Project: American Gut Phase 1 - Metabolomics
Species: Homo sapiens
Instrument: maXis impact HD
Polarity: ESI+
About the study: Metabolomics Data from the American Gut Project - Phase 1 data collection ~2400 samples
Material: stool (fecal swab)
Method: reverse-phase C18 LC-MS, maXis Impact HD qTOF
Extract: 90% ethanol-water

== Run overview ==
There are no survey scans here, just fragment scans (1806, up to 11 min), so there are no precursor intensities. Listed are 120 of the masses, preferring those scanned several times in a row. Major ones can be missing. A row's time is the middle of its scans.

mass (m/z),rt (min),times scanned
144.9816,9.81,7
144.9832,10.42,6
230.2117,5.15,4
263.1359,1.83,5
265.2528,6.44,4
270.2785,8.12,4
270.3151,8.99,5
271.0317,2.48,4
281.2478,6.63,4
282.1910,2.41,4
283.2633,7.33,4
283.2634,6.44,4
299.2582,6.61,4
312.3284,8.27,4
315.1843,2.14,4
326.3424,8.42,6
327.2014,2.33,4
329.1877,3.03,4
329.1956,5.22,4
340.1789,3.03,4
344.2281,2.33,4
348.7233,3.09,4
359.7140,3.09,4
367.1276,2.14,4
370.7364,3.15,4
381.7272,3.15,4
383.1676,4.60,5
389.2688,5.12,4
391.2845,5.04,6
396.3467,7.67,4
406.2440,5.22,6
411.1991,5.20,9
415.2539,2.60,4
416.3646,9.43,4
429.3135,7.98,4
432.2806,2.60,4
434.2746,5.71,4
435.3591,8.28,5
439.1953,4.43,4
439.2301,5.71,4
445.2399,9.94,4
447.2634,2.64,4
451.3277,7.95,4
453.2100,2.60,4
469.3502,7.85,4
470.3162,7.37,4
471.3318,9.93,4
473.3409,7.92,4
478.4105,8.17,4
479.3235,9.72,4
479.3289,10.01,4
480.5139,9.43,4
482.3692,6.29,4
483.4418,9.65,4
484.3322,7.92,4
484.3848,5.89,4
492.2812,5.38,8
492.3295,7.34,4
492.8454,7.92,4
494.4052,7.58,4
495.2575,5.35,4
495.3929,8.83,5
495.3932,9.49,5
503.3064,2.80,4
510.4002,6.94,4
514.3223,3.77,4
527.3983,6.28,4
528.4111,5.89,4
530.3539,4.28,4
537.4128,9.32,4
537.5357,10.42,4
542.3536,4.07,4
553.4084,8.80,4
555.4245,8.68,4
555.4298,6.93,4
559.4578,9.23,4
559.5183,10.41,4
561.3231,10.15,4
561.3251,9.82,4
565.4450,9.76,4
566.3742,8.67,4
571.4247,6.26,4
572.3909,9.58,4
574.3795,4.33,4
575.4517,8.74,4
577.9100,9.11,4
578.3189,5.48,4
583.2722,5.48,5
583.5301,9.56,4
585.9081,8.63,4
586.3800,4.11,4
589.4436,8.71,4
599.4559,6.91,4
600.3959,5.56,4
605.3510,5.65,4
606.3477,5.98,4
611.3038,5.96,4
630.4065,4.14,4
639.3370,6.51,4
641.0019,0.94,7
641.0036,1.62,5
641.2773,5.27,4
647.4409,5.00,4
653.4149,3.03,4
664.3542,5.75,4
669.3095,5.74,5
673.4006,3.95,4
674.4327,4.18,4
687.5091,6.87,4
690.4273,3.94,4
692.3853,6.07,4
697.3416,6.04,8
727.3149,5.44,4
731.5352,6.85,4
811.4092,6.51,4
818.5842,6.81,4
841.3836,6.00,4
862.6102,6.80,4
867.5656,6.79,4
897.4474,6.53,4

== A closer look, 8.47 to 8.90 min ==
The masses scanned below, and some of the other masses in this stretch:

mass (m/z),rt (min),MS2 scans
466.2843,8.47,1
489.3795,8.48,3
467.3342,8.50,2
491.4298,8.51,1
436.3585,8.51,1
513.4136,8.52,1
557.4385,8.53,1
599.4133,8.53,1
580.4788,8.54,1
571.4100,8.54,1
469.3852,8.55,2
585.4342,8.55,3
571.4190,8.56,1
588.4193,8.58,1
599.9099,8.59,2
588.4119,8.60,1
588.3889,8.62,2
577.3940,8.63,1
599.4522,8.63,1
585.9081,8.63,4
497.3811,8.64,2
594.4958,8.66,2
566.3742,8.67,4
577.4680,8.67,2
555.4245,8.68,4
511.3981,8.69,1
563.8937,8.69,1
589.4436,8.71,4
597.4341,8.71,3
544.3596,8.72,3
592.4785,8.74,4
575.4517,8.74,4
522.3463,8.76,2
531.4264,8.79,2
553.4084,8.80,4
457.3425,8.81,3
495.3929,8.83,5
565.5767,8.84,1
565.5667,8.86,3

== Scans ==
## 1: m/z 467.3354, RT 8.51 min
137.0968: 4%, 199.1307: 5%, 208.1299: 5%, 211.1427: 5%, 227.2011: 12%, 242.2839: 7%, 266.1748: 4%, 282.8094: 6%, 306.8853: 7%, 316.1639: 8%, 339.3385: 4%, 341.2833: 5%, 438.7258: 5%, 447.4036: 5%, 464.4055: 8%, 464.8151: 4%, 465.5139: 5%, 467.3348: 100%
Best ion formula, uncertain: C25H48NaO6+. Another ion of the same compound would help confirm this.

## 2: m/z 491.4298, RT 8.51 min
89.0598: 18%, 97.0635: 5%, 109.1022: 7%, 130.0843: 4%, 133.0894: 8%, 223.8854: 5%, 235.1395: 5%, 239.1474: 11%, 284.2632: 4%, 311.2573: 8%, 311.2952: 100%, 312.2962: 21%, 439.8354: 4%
The ion is C28H59O6+. This scan alone may not settle the call. Much of the strong signal is not assigned to this ion.

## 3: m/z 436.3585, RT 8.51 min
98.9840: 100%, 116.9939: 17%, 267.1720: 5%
Best ion formula, uncertain: C30H46NO+. Possibly formed in the source. Much of the strong signal is not assigned to this ion.

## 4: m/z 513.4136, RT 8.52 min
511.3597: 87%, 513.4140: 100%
Best ion formula, uncertain: C28H58NaO6+. Another ion of the same compound would help confirm this.

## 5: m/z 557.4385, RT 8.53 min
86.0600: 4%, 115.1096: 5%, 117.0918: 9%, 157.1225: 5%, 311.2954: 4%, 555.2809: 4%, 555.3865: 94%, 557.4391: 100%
Best ion formula, uncertain: C30H62NaO7+. Another ion of the same compound would help confirm this.

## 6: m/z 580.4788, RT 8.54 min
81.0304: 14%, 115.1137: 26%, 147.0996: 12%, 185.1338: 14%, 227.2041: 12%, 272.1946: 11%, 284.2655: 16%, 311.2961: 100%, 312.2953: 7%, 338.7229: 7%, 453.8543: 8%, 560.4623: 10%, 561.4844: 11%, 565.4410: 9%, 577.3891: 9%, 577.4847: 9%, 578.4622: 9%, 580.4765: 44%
Best ion formula, uncertain: C31H66NO8+. This scan alone may not settle the call.

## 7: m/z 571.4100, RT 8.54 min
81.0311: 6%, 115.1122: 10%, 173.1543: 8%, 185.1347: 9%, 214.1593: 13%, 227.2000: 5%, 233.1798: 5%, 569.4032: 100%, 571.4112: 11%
Low-mass fragments fit 173.1543 C10H21O2+, 115.1122 C7H15O+. No confident formula. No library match.

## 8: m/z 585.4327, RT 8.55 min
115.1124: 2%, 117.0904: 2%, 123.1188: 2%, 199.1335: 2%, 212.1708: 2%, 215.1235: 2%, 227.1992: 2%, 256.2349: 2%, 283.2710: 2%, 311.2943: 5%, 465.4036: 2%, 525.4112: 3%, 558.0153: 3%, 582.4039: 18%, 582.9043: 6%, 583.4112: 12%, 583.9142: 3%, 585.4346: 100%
Best ion formula, uncertain: C31H62NaO8+. This scan alone may not settle the call.

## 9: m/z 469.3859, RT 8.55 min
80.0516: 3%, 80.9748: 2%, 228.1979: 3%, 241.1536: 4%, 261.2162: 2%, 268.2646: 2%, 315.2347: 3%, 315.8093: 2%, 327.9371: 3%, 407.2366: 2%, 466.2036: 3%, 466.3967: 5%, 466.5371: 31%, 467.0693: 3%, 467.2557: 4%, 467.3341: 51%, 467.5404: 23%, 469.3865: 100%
Best ion formula, uncertain: C26H54NaO5+. Another ion of the same compound would help confirm this.

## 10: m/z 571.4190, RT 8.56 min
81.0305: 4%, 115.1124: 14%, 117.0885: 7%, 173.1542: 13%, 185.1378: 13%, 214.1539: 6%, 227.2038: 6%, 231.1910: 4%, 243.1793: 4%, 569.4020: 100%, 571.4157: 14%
Low-mass fragments fit 173.1542 C10H21O2+, 115.1124 C7H15O+. No confident formula. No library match.

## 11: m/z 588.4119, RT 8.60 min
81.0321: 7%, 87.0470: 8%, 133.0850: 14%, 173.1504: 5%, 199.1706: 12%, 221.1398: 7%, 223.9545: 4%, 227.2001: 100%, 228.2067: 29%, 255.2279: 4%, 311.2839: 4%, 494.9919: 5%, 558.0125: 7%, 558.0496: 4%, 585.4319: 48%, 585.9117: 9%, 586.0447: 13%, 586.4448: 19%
Best ion formula, uncertain: C31H58NO9+. This scan alone may not settle the call.
Fragment ions: m/z 227.2001 C14H27O2+

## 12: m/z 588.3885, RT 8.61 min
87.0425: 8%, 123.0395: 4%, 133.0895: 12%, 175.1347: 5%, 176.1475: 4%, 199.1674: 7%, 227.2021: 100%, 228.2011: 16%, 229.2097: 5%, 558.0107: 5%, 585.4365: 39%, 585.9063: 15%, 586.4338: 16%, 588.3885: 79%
Best ion formula, uncertain: C34H54NO7+. This scan alone may not settle the call.

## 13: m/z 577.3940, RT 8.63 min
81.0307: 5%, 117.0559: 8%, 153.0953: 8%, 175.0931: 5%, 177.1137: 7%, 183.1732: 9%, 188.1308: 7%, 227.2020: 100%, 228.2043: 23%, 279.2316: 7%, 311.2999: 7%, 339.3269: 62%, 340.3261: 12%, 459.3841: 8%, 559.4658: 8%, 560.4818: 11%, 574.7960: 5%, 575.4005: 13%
Best ion formula, uncertain: C30H57O10+.

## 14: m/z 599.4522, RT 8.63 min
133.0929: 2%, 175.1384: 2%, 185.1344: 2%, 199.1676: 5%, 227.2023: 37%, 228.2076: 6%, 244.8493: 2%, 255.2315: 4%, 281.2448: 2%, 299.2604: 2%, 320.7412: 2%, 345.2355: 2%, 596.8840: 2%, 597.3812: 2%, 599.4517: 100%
Best ion formula, uncertain: C32H64NaO8+. Another ion of the same compound would help confirm this.

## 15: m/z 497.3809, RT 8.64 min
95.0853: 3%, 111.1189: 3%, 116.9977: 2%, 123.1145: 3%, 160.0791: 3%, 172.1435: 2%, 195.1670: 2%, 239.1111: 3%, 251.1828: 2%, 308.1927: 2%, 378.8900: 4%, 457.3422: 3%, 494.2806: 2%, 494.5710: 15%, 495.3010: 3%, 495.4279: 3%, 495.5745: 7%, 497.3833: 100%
Low-mass fragments fit 172.1435 C8H18N3O+, 95.0853 C7H11+. No confident formula. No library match.

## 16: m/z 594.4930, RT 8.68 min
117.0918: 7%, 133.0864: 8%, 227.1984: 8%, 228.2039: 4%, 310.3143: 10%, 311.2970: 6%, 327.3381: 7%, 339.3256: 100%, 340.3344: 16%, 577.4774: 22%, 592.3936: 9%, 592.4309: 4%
Best ion formula, uncertain: C32H68NO8+. Another ion of the same compound would help confirm this. Much of the strong signal is not assigned to this ion.

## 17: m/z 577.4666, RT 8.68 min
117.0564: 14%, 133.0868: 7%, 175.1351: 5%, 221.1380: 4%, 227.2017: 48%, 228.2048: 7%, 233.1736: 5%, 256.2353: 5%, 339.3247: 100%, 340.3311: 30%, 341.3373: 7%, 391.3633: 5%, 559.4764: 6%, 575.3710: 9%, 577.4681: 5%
Best ion formula, uncertain: C32H65O8+. This scan alone may not settle the call.
Fragment ions: m/z 233.1736 C12H25O4+; m/z 339.3247 C22H43O2+; m/z 577.4681 C32H65O8+ precursor

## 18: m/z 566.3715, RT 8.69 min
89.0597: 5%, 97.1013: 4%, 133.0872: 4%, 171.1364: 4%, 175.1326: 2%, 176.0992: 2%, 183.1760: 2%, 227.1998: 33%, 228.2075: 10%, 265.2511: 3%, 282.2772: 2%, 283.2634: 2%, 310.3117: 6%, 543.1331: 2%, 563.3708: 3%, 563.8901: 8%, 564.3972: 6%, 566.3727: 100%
Low-mass fragments fit 97.1013 C7H13+, 89.0597 C4H9O2+. Often a marker: 89.0597 (polyethylene glycol unit); isomers are possible. No confident formula. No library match.

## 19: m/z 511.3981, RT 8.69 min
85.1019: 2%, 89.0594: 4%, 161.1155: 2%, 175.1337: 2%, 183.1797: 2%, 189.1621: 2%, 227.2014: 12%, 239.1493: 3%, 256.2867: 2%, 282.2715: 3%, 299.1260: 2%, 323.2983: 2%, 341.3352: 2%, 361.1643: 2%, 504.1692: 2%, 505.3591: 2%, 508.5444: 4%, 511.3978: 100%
Best ion formula, uncertain: C28H56NaO6+. This scan alone may not settle the call.

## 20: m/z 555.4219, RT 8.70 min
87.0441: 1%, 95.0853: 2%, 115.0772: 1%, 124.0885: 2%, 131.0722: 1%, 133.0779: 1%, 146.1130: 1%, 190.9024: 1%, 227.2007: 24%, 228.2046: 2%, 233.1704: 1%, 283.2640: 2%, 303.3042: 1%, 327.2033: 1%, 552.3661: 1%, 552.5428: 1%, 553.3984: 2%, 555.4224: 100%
[M+Na]+ of C30H60O7; a weak lead is CCCCCCCCCCCC(=O)OCCOCCOCCOCCOCCOCCCCCCCC or something close to it. This scan alone may not settle the call.
Fragment ions: m/z 87.0441 C4H7O2+; m/z 95.0853 C7H11+; m/z 227.2007 C14H27O2+; m/z 283.2640 C18H35O2+; m/z 303.3042 C22H39+; m/z 555.4224 C30H60NaO7+ precursor

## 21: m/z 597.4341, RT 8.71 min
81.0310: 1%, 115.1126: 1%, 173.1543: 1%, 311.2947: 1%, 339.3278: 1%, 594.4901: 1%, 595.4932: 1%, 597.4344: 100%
Best ion formula, uncertain: C32H62NaO8+. Another ion of the same compound would help confirm this.

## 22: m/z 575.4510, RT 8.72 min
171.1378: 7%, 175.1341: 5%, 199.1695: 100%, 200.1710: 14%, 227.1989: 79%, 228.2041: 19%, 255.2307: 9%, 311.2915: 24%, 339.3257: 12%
[M+H]+ of C32H62O8; a weak lead is CCCCCCCCCCCC(=O)OCCOCCOCCOCCOCCOC(=O)CCCCCCCCC or something close to it.
Fragment ions: m/z 171.1378 C10H19O2+; m/z 199.1695 C12H23O2+; m/z 227.1989 C14H27O2+; m/z 255.2307 C16H31O2+; m/z 339.3257 C22H43O2+

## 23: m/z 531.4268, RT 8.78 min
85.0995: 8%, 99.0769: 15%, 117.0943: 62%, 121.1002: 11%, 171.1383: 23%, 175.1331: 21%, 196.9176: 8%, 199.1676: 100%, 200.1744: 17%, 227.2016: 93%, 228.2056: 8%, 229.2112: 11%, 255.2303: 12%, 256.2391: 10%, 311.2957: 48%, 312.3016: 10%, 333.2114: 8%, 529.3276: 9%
Best ion formula, uncertain: C30H59O7+. This scan alone may not settle the call.

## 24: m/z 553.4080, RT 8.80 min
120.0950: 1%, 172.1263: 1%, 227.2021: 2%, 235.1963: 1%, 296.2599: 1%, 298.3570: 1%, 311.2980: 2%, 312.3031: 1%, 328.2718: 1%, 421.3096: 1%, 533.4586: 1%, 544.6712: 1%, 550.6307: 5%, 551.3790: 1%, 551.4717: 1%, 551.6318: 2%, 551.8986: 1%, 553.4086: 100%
Best ion formula, uncertain: C30H58NaO7+. This scan alone may not settle the call.

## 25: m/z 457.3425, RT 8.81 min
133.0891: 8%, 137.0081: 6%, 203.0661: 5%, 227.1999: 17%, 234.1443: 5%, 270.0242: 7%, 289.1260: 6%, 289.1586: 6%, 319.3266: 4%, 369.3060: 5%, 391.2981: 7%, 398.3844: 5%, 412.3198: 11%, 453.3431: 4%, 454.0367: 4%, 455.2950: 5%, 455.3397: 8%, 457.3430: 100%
Best ion formula, uncertain: C24H51NaO4P+. This scan alone may not settle the call.

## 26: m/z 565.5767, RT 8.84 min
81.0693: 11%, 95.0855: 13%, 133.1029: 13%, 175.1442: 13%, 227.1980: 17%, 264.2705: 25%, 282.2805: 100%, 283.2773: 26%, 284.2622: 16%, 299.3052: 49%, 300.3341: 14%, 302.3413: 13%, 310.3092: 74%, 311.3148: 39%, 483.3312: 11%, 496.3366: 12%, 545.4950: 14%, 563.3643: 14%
Low-mass fragments fit 95.0855 C7H11+, 81.0693 C6H9+. No confident formula. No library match.

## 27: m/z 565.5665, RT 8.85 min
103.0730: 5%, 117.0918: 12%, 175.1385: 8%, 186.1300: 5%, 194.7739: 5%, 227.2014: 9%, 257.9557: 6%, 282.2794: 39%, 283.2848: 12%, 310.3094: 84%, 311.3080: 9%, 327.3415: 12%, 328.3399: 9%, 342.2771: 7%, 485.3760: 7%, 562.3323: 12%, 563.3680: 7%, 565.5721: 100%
Low-mass fragments fit 117.0918 C6H13O2+. Formula candidates: C36H73N2O2+, score 0.29. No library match.

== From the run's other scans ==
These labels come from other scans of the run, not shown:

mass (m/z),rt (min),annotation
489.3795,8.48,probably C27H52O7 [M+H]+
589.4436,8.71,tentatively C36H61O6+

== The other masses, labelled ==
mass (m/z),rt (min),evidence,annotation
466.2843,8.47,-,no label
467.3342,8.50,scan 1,tentatively C25H48NaO6+
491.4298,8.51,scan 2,probably C28H59O6+ (the spectrum may be mixed)
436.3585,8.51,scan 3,tentatively C30H46NO+ (the spectrum may be mixed)
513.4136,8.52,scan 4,tentatively C28H58NaO6+
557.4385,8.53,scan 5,tentatively C30H62NaO7+
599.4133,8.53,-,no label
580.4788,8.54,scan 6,tentatively C31H66NO8+
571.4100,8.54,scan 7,no label
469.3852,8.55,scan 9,tentatively C26H54NaO5+
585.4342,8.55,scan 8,tentatively C31H62NaO8+
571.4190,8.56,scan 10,no label
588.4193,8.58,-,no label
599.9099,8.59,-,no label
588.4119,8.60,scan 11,tentatively C31H58NO9+
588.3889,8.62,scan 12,tentatively C34H54NO7+
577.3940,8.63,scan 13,tentatively C30H57O10+
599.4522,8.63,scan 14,tentatively C32H64NaO8+
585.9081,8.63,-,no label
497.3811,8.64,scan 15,no label
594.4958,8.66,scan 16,tentatively C32H68NO8+ (the spectrum may be mixed)
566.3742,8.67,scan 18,no label
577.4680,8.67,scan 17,tentatively C32H65O8+
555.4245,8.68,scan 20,"tentatively CCCCCCCCCCCC(=O)OCCOCCOCCOCCOCCOCCCCCCCC or an isomer, C30H60O7 [M+Na]+, usually a lab contaminant"
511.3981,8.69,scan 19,tentatively C28H56NaO6+
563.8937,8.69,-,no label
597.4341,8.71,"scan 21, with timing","probably [M+Na]+ of the molecule that gives 575.4517 (C32H62O8), usually a lab contaminant"
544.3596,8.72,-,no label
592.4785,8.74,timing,"probably [M+NH4]+ of the molecule that gives 575.4517 (C32H62O8), usually a lab contaminant"
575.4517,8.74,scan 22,"tentatively CCCCCCCCCCCC(=O)OCCOCCOCCOCCOCCOC(=O)CCCCCCCCC or an isomer, C32H62O8 [M+H]+, usually a lab contaminant"
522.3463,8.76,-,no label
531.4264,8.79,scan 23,tentatively C30H59O7+
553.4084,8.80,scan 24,tentatively C30H58NaO7+
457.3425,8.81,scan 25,tentatively C24H51NaO4P+
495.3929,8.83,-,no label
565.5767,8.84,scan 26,no label
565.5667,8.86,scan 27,no label

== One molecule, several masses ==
- At 8.74 min, 3 masses probably come from one molecule, tentatively CCCCCCCCCCCC(=O)OCCOCCOCCOCCOCCOC(=O)CCCCCCCCC or an isomer (C32H62O8), usually a lab contaminant: 575.4517 [M+H]+, 597.4341 [M+Na]+ and 592.4785 [M+NH4]+.